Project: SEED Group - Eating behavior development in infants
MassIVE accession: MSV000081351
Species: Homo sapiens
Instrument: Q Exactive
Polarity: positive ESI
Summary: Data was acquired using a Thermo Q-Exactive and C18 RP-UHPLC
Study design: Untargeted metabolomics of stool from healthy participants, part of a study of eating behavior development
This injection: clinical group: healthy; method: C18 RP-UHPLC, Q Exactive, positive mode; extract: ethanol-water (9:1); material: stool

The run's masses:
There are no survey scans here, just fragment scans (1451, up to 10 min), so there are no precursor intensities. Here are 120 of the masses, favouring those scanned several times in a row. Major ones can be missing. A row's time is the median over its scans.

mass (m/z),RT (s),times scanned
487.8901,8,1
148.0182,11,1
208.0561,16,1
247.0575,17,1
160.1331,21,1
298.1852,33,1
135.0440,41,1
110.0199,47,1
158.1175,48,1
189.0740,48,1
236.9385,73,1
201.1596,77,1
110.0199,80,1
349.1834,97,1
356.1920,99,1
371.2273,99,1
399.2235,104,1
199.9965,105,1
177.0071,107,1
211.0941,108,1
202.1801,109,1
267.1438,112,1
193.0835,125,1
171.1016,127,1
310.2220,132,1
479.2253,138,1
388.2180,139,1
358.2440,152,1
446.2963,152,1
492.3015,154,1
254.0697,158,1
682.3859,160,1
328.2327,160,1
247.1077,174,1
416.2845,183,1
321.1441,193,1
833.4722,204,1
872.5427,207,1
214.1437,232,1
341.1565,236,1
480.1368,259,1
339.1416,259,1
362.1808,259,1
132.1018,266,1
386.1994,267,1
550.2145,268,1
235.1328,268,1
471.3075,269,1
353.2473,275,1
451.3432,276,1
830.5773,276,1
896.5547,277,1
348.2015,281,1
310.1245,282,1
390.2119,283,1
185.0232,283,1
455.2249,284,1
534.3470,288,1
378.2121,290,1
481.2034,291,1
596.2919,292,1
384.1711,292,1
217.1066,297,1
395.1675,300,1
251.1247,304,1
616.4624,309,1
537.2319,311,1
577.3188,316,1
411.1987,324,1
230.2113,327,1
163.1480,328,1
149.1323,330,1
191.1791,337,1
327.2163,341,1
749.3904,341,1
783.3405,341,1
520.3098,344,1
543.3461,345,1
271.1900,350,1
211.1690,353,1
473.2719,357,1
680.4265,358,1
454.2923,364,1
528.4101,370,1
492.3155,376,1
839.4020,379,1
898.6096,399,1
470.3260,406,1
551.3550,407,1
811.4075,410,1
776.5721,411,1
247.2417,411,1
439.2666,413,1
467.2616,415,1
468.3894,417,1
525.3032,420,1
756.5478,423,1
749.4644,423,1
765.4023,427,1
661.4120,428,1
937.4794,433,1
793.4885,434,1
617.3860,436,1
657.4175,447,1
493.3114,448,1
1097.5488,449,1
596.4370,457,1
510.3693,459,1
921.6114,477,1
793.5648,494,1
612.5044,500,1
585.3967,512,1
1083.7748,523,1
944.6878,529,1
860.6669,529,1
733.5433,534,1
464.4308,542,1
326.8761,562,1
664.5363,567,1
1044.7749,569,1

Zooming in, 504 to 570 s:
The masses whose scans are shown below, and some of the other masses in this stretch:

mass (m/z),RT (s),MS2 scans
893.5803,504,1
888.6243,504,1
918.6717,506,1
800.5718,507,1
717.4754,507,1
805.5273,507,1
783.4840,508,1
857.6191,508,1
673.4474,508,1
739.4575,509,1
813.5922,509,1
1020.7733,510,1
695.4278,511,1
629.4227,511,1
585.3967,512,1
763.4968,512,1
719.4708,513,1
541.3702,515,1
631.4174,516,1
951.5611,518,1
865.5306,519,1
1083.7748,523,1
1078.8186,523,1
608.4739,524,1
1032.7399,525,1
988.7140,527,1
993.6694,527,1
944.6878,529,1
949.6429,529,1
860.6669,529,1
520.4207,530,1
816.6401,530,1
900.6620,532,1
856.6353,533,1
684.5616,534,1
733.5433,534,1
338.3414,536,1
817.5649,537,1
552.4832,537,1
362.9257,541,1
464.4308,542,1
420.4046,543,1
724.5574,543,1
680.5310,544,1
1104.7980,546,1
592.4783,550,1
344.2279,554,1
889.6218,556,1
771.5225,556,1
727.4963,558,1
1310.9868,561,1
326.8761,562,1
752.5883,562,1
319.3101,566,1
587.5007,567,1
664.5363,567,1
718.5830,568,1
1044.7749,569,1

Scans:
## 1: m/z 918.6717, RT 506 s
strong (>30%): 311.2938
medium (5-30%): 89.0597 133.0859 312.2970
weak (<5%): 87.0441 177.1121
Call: Likely CCCCCCCCCCCCCCCCCC(=O)OCCOCCOCCOCCOCCOCCOCCOCCOCCOCCOCCOCCOCCOCCO or a close isomer (C46H92O16, [M+NH4]+). (p = 0.70). Class: Fatty Acyls.
Annotated peaks:
  87.0441: C4H7O2+
  89.0597: C4H9O2+
  311.2938: C20H39O2+

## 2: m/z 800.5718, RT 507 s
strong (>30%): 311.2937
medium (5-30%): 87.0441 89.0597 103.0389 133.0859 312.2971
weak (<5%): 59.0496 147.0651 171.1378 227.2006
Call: Likely CCCCCCCCCCCCCCCCCC(=O)OCCOCCOCCOCCOCCOCCOCCOCCOCCOCCOCC(=O)O or a close isomer (C40H78O14, [M+NH4]+). (p = 0.74).
Annotated peaks:
  87.0441: C4H7O2+
  89.0597: C4H9O2+
  103.0389: C4H7O3+
  311.2937: C20H39O2+

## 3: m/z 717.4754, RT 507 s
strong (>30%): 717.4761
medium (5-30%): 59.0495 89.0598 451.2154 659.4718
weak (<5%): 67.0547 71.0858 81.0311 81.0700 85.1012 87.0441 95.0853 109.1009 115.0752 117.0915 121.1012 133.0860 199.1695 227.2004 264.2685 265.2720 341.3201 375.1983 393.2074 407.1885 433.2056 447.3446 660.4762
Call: C36H70NaO12+; most likely C36H70O12 as [M+Na]+. No structure assigned. A better scan would help confirm this. (p = 0.80).
Possible structures for C36H70O12 [M+Na]+ (probability):
  CCCCCCCCCCCCCCCCCC(=O)OCCOCCOCCOCCOCCOCCOCCOCCOCC(=O)O, p=0.35
  something else, p=0.65
Annotated peaks:
  59.0495: C3H7O+
  67.0547: C5H7+
  71.0858: C5H11+
  81.0311: C3H6NaO+
  81.0700: C6H9+
  85.1012: C6H13+
  87.0441: C4H7O2+
  89.0598: C4H9O2+
  95.0853: C7H11+
  109.1009: C8H13+
  115.0752: C6H11O2+
  117.0915: C6H13O2+
  121.1012: C9H13+
  199.1695: C12H23O2+
  227.2004: C14H27O2+
  341.3201: C25H41+
  375.1983: C16H32NaO8+
  407.1885: C16H32NaO10+
  433.2056: C18H34NaO10+
  447.3446: C26H48NaO4+
  717.4761: C36H70NaO12+ precursor

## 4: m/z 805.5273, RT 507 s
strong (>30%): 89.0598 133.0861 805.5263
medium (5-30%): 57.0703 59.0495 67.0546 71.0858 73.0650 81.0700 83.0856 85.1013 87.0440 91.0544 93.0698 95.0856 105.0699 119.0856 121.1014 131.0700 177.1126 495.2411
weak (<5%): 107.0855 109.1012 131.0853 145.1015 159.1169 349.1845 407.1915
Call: Comes out with scan 2, and the two masses fit one molecule, C40H78O14, as [M+NH4]+ there and [M+Na]+ here. The ion is then C40H78NaO14+.
Possible structures for C40H78O14 [M+Na]+ (probability):
  CCCCCCCCCCCCCCCCCC(=O)OCCOCCOCCOCCOCCOCCOCCOCCOCCOCCOCC(=O)O, p=0.39
  something else, p=0.61
Annotated peaks:
  57.0703: C4H9+
  59.0495: C3H7O+
  67.0546: C5H7+
  71.0858: C5H11+
  73.0650: C4H9O+
  81.0700: C6H9+
  83.0856: C6H11+
  85.1013: C6H13+
  87.0440: C4H7O2+
  89.0598: C4H9O2+
  91.0544: C7H7+
  93.0698: C7H9+
  95.0856: C7H11+
  105.0699: C8H9+
  107.0855: C8H11+
  109.1012: C8H13+
  119.0856: C9H11+
  121.1014: C9H13+
  131.0700: C6H11O3+
  131.0853: C10H11+
  145.1015: C11H13+
  159.1169: C12H15+
  177.1126: C8H17O4+
  407.1915: C18H31O10+
  495.2411: C20H40NaO12+
  805.5263: C40H78NaO14+ precursor

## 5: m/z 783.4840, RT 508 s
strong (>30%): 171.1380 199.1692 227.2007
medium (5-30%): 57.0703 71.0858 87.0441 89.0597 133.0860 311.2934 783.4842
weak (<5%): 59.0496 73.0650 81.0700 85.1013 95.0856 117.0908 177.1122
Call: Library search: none. No confident formula. Low-mass fragments fit 171.1380 C10H19O2+, 89.0597 C4H9O2+, 87.0441 C4H7O2+, 71.0858 C5H11+, 57.0703 C4H9+. Often a marker: 89.0597 (polyethylene glycol unit); isomers are possible.

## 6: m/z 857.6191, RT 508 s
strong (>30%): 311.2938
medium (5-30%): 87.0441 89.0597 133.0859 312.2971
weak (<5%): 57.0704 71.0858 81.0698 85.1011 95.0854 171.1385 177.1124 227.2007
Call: Ion formula probably C44H89O15+. (p = 0.73).
Annotated peaks:
  87.0441: C4H7O2+
  89.0597: C4H9O2+
  311.2938: C20H39O2+

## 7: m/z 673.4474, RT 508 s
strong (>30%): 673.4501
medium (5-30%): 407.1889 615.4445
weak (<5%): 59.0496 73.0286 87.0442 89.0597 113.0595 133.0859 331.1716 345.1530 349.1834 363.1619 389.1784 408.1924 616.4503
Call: [M+Na]+ of C34H66O11; a weak lead is CCCCCCCCCCCCCCCCCC(=O)OCCOCCOCCOCCOCCOCCOCCOCC(=O)O or something close to it. (p = 0.63). Class: Carboxylic acids and derivatives.
Annotated peaks:
  59.0496: C3H7O+
  73.0286: C3H5O2+
  87.0442: C4H7O2+
  89.0597: C4H9O2+
  113.0595: C6H9O2+
  331.1716: C14H28NaO7+
  349.1834: C14H30NaO8+
  363.1619: C14H28NaO9+
  389.1784: C16H30NaO9+
  407.1889: C16H32NaO10+
  673.4501: C34H66NaO11+ precursor

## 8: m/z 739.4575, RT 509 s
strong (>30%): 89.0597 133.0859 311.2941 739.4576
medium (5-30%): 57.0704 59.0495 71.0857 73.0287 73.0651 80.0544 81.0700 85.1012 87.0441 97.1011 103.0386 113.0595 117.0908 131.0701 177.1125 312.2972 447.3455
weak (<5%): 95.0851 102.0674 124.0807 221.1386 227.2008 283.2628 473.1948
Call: Appears at about the same time as scan 3, and the two masses fit one molecule, C36H70O12, as [M+Na]+ there and [M+2Na-H]+ here. From this scan alone: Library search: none. No confident formula. Low-mass fragments fit 131.0701 C6H11O3+, 113.0595 C6H9O2+, 103.0386 C4H7O3+, 97.1011 C7H13+, 89.0597 C4H9O2+, 87.0441 C4H7O2+, 85.1012 C6H13+, 81.0700 C6H9+, 73.0651 C4H9O+, 73.0287 C3H5O2+, 71.0857 C5H11+, 59.0495 C3H7O+, 57.0704 C4H9+. Often a marker: 89.0597 (polyethylene glycol unit); isomers are possible.

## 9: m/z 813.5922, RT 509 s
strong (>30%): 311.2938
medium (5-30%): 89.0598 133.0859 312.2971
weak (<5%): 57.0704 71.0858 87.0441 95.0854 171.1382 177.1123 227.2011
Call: [M+H]+ of C42H84O14; a weak lead is CCCCCCCCCCCCCCCCCC(=O)OCCOCCOCCOCCOCCOCCOCCOCCOCCOCCOCCOCCO or something close to it. (p = 0.67). Class: Fatty Acyls.
Annotated peaks:
  89.0598: C4H9O2+
  311.2938: C20H39O2+

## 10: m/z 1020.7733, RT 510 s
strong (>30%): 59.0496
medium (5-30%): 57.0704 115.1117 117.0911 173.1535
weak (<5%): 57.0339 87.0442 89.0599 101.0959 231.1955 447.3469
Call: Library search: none. No confident formula. Low-mass fragments fit 173.1535 C10H21O2+, 117.0911 C6H13O2+, 115.1117 C7H15O+, 59.0496 C3H7O+, 57.0704 C4H9+.

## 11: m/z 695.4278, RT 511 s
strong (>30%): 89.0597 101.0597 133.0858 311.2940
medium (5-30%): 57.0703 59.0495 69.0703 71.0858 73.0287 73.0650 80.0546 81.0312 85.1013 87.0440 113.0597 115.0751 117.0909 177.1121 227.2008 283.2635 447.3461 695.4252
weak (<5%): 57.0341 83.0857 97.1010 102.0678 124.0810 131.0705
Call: Elutes with scan 7, and the two masses fit one molecule, C34H66O11, as [M+Na]+ there and [M+2Na-H]+ here. Without that clue: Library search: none. Tentative formulas, best first: C38H64O9P+ 0.28. Low-mass fragments fit 117.0909 C6H13O2+, 113.0597 C6H9O2+, 101.0597 C5H9O2+, 89.0597 C4H9O2+, 87.0440 C4H7O2+, 85.1013 C6H13+, 73.0650 C4H9O+, 73.0287 C3H5O2+, 71.0858 C5H11+, 69.0703 C5H9+, 59.0495 C3H7O+, 57.0703 C4H9+. Often a marker: 89.0597 (polyethylene glycol unit); isomers are possible.

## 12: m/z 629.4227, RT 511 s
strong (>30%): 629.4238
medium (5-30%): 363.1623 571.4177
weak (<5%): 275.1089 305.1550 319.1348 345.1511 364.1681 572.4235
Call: [M+Na]+ of C32H62O10; a weak lead is CCCCCCCCCCCCCCCCCC(=O)OCCOCCOCCOCCOCCOCCOCC(=O)O or something close to it. (p = 0.51).
Annotated peaks:
  345.1511: C14H26NaO8+
  363.1623: C14H28NaO9+
  629.4238: C32H62NaO10+ precursor

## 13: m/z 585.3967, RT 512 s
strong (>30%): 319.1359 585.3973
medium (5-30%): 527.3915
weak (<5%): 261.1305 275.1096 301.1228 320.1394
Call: Likely CCCCCCCCCCCCCCCCCC(=O)OCCOCCOCCOCCOCCOCC(=O)O or a close isomer (C30H58O9, [M+Na]+). (p = 0.71).
Annotated peaks:
  261.1305: C10H22NaO6+
  275.1096: C10H20NaO7+
  319.1359: C12H24NaO8+
  527.3915: C28H56NaO7+ (loss of C2H2O2)
  585.3973: C30H58NaO9+ precursor

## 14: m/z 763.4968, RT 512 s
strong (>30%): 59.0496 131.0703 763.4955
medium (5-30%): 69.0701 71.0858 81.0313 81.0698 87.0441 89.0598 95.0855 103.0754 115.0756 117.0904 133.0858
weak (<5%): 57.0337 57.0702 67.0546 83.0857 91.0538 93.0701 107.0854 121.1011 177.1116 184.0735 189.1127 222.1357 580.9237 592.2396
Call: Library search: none. No confident formula. Low-mass fragments fit 131.0703 C6H11O3+, 115.0756 C6H11O2+, 103.0754 C5H11O2+, 95.0855 C7H11+, 89.0598 C4H9O2+, 87.0441 C4H7O2+, 81.0698 C6H9+, 71.0858 C5H11+, 69.0701 C5H9+, 59.0496 C3H7O+. Often a marker: 89.0598 (polyethylene glycol unit); isomers are possible.

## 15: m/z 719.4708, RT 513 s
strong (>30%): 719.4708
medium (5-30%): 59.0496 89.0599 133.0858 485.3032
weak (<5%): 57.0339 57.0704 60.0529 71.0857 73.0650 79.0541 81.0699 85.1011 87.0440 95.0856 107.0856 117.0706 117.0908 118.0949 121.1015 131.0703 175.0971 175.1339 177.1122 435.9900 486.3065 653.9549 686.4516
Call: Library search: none. No confident formula. Low-mass fragments fit 121.1015 C9H13+, 117.0908 C6H13O2+, 107.0856 C8H11+, 95.0856 C7H11+, 89.0599 C4H9O2+, 87.0440 C4H7O2+, 85.1011 C6H13+, 81.0699 C6H9+, 71.0857 C5H11+, 59.0496 C3H7O+, 57.0704 C4H9+. Often a marker: 89.0599 (polyethylene glycol unit); isomers are possible.

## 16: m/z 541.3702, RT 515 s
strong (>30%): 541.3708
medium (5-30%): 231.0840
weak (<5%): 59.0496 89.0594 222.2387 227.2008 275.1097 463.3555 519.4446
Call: Likely CCCCCCCCCCCCCCCCCC(=O)OCCOCCOCCOCCOCC(=O)O or a close isomer (C28H54O8, [M+Na]+). A better scan would help confirm this. (p = 0.70).
Annotated peaks:
  59.0496: C3H7O+
  227.2008: C14H27O2+
  231.0840: C8H16NaO6+
  275.1097: C10H20NaO7+
  541.3708: C28H54NaO8+ precursor

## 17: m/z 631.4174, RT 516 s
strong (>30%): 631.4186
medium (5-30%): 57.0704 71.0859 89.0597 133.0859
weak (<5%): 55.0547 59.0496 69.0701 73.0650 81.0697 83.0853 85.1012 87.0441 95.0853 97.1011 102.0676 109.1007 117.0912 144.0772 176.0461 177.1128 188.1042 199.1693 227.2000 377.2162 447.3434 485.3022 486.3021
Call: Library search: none. Tentative formulas, best first: C35H60NaO8+ 0.16; C32H59N2O10+ 0.12. Low-mass fragments fit 117.0912 C6H13O2+, 97.1011 C7H13+, 89.0597 C4H9O2+, 87.0441 C4H7O2+, 85.1012 C6H13+, 73.0650 C4H9O+, 71.0859 C5H11+, 69.0701 C5H9+, 59.0496 C3H7O+, 57.0704 C4H9+. Often a marker: 89.0597 (polyethylene glycol unit); isomers are possible.

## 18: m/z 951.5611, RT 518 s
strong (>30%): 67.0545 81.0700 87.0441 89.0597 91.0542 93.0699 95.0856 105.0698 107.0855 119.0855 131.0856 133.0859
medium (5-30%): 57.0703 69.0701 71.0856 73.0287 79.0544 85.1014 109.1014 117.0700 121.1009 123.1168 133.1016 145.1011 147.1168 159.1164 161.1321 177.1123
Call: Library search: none. No confident formula. Low-mass fragments fit 161.1321 C12H17+, 159.1164 C12H15+, 147.1168 C11H15+, 145.1011 C11H13+, 131.0856 C10H11+, 123.1168 C9H15+, 121.1009 C9H13+, 119.0855 C9H11+, 117.0700 C9H9+, 109.1014 C8H13+, 107.0855 C8H11+, 105.0698 C8H9+, 95.0856 C7H11+, 93.0699 C7H9+, 91.0542 C7H7+, 89.0597 C4H9O2+, 87.0441 C4H7O2+, 85.1014 C6H13+, 81.0700 C6H9+, 79.0544 C6H7+, 73.0287 C3H5O2+, 71.0856 C5H11+, 69.0701 C5H9+, 67.0545 C5H7+, 57.0703 C4H9+. Often a marker: 91.0542 (benzyl or tropylium), 89.0597 (polyethylene glycol unit); isomers are possible.

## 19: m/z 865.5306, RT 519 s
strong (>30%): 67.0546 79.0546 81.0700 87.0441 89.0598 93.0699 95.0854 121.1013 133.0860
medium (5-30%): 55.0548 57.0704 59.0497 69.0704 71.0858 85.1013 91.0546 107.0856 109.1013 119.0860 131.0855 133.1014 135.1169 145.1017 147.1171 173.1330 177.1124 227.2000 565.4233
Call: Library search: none. No confident formula. Low-mass fragments fit 173.1330 C13H17+, 147.1171 C11H15+, 145.1017 C11H13+, 135.1169 C10H15+, 131.0855 C10H11+, 121.1013 C9H13+, 119.0860 C9H11+, 109.1013 C8H13+, 107.0856 C8H11+, 95.0854 C7H11+, 93.0699 C7H9+, 91.0546 C7H7+, 89.0598 C4H9O2+, 87.0441 C4H7O2+, 85.1013 C6H13+, 81.0700 C6H9+, 79.0546 C6H7+, 71.0858 C5H11+, 69.0704 C5H9+, 67.0546 C5H7+, 59.0497 C3H7O+, 57.0704 C4H9+, 55.0548 C4H7+. Often a marker: 91.0546 (benzyl or tropylium), 89.0598 (polyethylene glycol unit); isomers are possible.

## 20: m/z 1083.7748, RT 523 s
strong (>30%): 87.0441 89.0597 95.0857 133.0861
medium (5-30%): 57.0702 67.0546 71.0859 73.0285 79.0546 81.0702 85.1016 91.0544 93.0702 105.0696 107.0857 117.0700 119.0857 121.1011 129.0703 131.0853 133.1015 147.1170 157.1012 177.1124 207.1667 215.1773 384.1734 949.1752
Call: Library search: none. No confident formula. Low-mass fragments fit 157.1012 C12H13+, 147.1170 C11H15+, 131.0853 C10H11+, 129.0703 C10H9+, 121.1011 C9H13+, 119.0857 C9H11+, 117.0700 C9H9+, 107.0857 C8H11+, 105.0696 C8H9+, 95.0857 C7H11+, 93.0702 C7H9+, 91.0544 C7H7+, 89.0597 C4H9O2+, 87.0441 C4H7O2+, 85.1016 C6H13+, 81.0702 C6H9+, 79.0546 C6H7+, 73.0285 C3H5O2+, 71.0859 C5H11+, 67.0546 C5H7+, 57.0702 C4H9+. Often a marker: 89.0597 (polyethylene glycol unit); isomers are possible.

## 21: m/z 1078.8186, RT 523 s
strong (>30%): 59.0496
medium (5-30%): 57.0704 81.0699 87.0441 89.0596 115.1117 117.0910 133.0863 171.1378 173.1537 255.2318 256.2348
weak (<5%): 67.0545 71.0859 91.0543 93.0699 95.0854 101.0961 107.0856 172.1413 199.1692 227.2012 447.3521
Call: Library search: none. No confident formula. Low-mass fragments fit 173.1537 C10H21O2+, 117.0910 C6H13O2+, 115.1117 C7H15O+, 89.0596 C4H9O2+, 87.0441 C4H7O2+, 81.0699 C6H9+, 59.0496 C3H7O+, 57.0704 C4H9+.

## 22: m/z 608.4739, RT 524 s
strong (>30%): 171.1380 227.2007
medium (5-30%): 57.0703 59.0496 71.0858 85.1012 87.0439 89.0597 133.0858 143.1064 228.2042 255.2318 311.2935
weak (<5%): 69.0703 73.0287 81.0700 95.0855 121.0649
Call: [M+NH4]+ of C32H62O9; a weak lead is CCCCCCCCCCCC(=O)OCCOCCOCCOCCOCCOCCOC(=O)CCCCCCC or something close to it. (p = 0.54).
Annotated peaks:
  57.0703: C4H9+
  59.0496: C3H7O+
  71.0858: C5H11+
  85.1012: C6H13+
  87.0439: C4H7O2+
  143.1064: C8H15O2+
  171.1380: C10H19O2+
  227.2007: C14H27O2+
  255.2318: C16H31O2+
  311.2935: C20H39O2+

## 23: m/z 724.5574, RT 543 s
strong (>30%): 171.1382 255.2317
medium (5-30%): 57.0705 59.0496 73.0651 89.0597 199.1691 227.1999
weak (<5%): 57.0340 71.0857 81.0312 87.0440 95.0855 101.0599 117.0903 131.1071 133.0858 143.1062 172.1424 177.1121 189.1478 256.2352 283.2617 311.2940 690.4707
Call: C38H78NO11+; most likely C38H74O11 as [M+NH4]+. No structure assigned. (p = 0.93).
Possible structures for C38H74O11 [M+NH4]+ (probability):
  CCCCCCCCCCCCCC(=O)OCCOCCOCCOCCOCCOCCOCCOCCOC(=O)CCCCCCC (in silico), p=0.15
  CCCCCCCCCCCCCC(=O)OCCOCCOCCOCCOCCOCCOCCOCCOC(=O)C(CC)CCCC (in silico), p=0.04
  CCCCCCCCCCCC(=O)OCCOCCOCCOCCOCCOCCOCCOCCOC(=O)CCCCCCCCC, p=0.03
  something else, p=0.78
Annotated peaks:
  57.0705: C4H9+
  59.0496: C3H7O+
  73.0651: C4H9O+
  171.1382: C10H19O2+
  199.1691: C12H23O2+
  227.1999: C14H27O2+
  255.2317: C16H31O2+

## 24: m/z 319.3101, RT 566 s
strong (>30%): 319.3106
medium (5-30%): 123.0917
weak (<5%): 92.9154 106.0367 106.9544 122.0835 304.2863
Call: [M]+ of C21H39N2; a weak lead is N,N-dimethyl-1-tetradecylpyridin-1-ium-4-amine, CCCCCCCCCCCCCC[n+]1ccc(N(C)C)cc1 or something close to it. (p = 0.70).
Annotated peaks:
  123.0917: C7H11N2+
  304.2863: C20H36N2+•
  319.3106: C21H39N2+ precursor

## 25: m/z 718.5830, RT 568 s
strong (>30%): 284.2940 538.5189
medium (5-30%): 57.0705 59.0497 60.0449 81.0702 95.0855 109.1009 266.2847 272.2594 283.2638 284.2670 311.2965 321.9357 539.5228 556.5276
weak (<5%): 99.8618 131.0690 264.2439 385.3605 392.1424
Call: C40H80NO9+; most likely C40H79NO9 as [M+H]+. No structure assigned. (p = 0.94).
Annotated peaks:
  57.0705: C4H9+
  59.0497: C3H7O+
  60.0449: C2H6NO+
  81.0702: C6H9+
  95.0855: C7H11+
  109.1009: C8H13+
  266.2847: C18H36N+
  272.2594: C16H34NO2+
  283.2638: C18H35O2+
  284.2940: C18H38NO+
  538.5189: C34H68NO3+
  556.5276: C34H70NO4+

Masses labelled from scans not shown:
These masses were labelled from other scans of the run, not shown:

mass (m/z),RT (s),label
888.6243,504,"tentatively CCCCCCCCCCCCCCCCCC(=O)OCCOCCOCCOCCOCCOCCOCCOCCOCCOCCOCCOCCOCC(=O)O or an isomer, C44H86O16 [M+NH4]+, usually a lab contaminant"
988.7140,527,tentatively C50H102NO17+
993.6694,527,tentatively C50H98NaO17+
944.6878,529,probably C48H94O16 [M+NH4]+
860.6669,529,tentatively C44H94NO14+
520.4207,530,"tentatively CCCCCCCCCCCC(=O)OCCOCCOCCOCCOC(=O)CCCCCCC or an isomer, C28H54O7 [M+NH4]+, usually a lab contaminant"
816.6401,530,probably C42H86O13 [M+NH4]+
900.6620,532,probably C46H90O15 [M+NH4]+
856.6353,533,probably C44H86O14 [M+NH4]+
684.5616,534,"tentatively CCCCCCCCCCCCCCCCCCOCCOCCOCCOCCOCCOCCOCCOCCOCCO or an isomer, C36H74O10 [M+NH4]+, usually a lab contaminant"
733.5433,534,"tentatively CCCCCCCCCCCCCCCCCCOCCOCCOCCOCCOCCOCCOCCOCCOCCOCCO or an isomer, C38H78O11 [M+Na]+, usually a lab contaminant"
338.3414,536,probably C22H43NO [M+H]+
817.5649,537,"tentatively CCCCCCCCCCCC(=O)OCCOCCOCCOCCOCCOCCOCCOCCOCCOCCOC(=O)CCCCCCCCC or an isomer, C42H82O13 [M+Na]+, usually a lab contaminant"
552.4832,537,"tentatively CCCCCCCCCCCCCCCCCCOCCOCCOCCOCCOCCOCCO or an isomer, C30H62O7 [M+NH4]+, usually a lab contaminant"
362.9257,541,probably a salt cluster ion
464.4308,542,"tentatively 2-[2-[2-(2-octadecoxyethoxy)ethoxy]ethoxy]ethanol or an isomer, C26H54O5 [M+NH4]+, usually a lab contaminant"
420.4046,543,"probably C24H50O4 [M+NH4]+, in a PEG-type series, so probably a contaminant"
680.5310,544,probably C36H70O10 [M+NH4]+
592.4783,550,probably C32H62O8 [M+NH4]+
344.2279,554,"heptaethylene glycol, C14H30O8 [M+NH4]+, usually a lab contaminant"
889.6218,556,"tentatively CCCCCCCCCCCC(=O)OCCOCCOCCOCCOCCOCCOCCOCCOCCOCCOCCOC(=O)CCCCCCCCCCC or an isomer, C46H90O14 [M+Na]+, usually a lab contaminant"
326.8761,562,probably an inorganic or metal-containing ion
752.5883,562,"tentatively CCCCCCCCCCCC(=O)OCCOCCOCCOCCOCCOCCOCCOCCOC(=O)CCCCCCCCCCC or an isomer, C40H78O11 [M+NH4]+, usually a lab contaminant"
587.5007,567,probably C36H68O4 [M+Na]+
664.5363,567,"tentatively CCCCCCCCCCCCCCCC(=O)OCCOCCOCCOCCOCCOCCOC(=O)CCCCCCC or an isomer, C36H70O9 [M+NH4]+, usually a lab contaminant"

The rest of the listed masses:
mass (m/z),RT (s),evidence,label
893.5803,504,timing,"probably [M+Na]+ of the molecule that gives 888.6243 (C44H86O16), usually a lab contaminant"
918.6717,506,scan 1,"likely CCCCCCCCCCCCCCCCCC(=O)OCCOCCOCCOCCOCCOCCOCCOCCOCCOCCOCCOCCOCCOCCO or an isomer, C46H92O16 [M+NH4]+, usually a lab contaminant"
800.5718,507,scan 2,"likely CCCCCCCCCCCCCCCCCC(=O)OCCOCCOCCOCCOCCOCCOCCOCCOCCOCCOCC(=O)O or an isomer, C40H78O14 [M+NH4]+, usually a lab contaminant"
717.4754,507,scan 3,"probably C36H70O12 [M+Na]+, in a PEG-type series, so probably a contaminant"
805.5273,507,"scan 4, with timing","probably [M+Na]+ of the molecule that gives 800.5718 (C40H78O14), usually a lab contaminant"
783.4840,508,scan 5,unknown
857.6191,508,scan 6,tentatively C44H89O15+
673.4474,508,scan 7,"tentatively CCCCCCCCCCCCCCCCCC(=O)OCCOCCOCCOCCOCCOCCOCCOCC(=O)O or an isomer, C34H66O11 [M+Na]+, usually a lab contaminant"
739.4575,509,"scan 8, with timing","probably [M+2Na-H]+ of the molecule that gives 717.4754 (C36H70O12), in a PEG-type series, so probably a contaminant"
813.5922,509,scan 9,"tentatively CCCCCCCCCCCCCCCCCC(=O)OCCOCCOCCOCCOCCOCCOCCOCCOCCOCCOCCOCCO or an isomer, C42H84O14 [M+H]+, usually a lab contaminant"
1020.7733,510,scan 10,unknown
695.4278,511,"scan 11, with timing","probably [M+2Na-H]+ of the molecule that gives 673.4474 (C34H66O11), usually a lab contaminant"
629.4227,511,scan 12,"tentatively CCCCCCCCCCCCCCCCCC(=O)OCCOCCOCCOCCOCCOCCOCC(=O)O or an isomer, C32H62O10 [M+Na]+, usually a lab contaminant"
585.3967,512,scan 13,"likely CCCCCCCCCCCCCCCCCC(=O)OCCOCCOCCOCCOCCOCC(=O)O or an isomer, C30H58O9 [M+Na]+, usually a lab contaminant"
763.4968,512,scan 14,unknown
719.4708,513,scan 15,unknown
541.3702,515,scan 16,"likely CCCCCCCCCCCCCCCCCC(=O)OCCOCCOCCOCCOCC(=O)O or an isomer, C28H54O8 [M+Na]+, usually a lab contaminant"
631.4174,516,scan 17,unknown
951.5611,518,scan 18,unknown
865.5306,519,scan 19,unknown
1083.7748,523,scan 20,unknown
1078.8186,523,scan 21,unknown
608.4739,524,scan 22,"tentatively CCCCCCCCCCCC(=O)OCCOCCOCCOCCOCCOCCOC(=O)CCCCCCC or an isomer, C32H62O9 [M+NH4]+, usually a lab contaminant"
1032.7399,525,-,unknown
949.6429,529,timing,probably [M+Na]+ of the molecule that gives 944.6878 (C48H94O16)
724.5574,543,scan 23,probably C38H74O11 [M+NH4]+
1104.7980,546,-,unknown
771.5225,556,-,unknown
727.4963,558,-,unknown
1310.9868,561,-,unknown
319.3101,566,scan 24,"tentatively N,N-dimethyl-1-tetradecylpyridin-1-ium-4-amine or an isomer, C21H39N2 [M]+, usually a lab contaminant"
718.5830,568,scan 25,probably C40H79NO9 [M+H]+
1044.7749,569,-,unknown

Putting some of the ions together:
- At 504 s, 2 masses probably come from one molecule, tentatively CCCCCCCCCCCCCCCCCC(=O)OCCOCCOCCOCCOCCOCCOCCOCCOCCOCCOCCOCCOCC(=O)O or an isomer (C44H86O16), usually a lab contaminant: 888.6243 [M+NH4]+ and 893.5803 [M+Na]+.
- At 507 s, 2 masses probably come from one molecule, likely CCCCCCCCCCCCCCCCCC(=O)OCCOCCOCCOCCOCCOCCOCCOCCOCCOCCOCC(=O)O or an isomer (C40H78O14), usually a lab contaminant: 800.5718 [M+NH4]+ and 805.5273 [M+Na]+.
- At 507 s, 2 masses probably come from one molecule, C36H70O12, in a PEG-type series, so probably a contaminant: 717.4754 [M+Na]+ and 739.4575 [M+2Na-H]+.
- At 508 s, 2 masses probably come from one molecule, tentatively CCCCCCCCCCCCCCCCCC(=O)OCCOCCOCCOCCOCCOCCOCCOCC(=O)O or an isomer (C34H66O11), usually a lab contaminant: 673.4474 [M+Na]+ and 695.4278 [M+2Na-H]+.
- At 529 s, 2 masses probably come from one molecule, C48H94O16: 944.6878 [M+NH4]+ and 949.6429 [M+Na]+.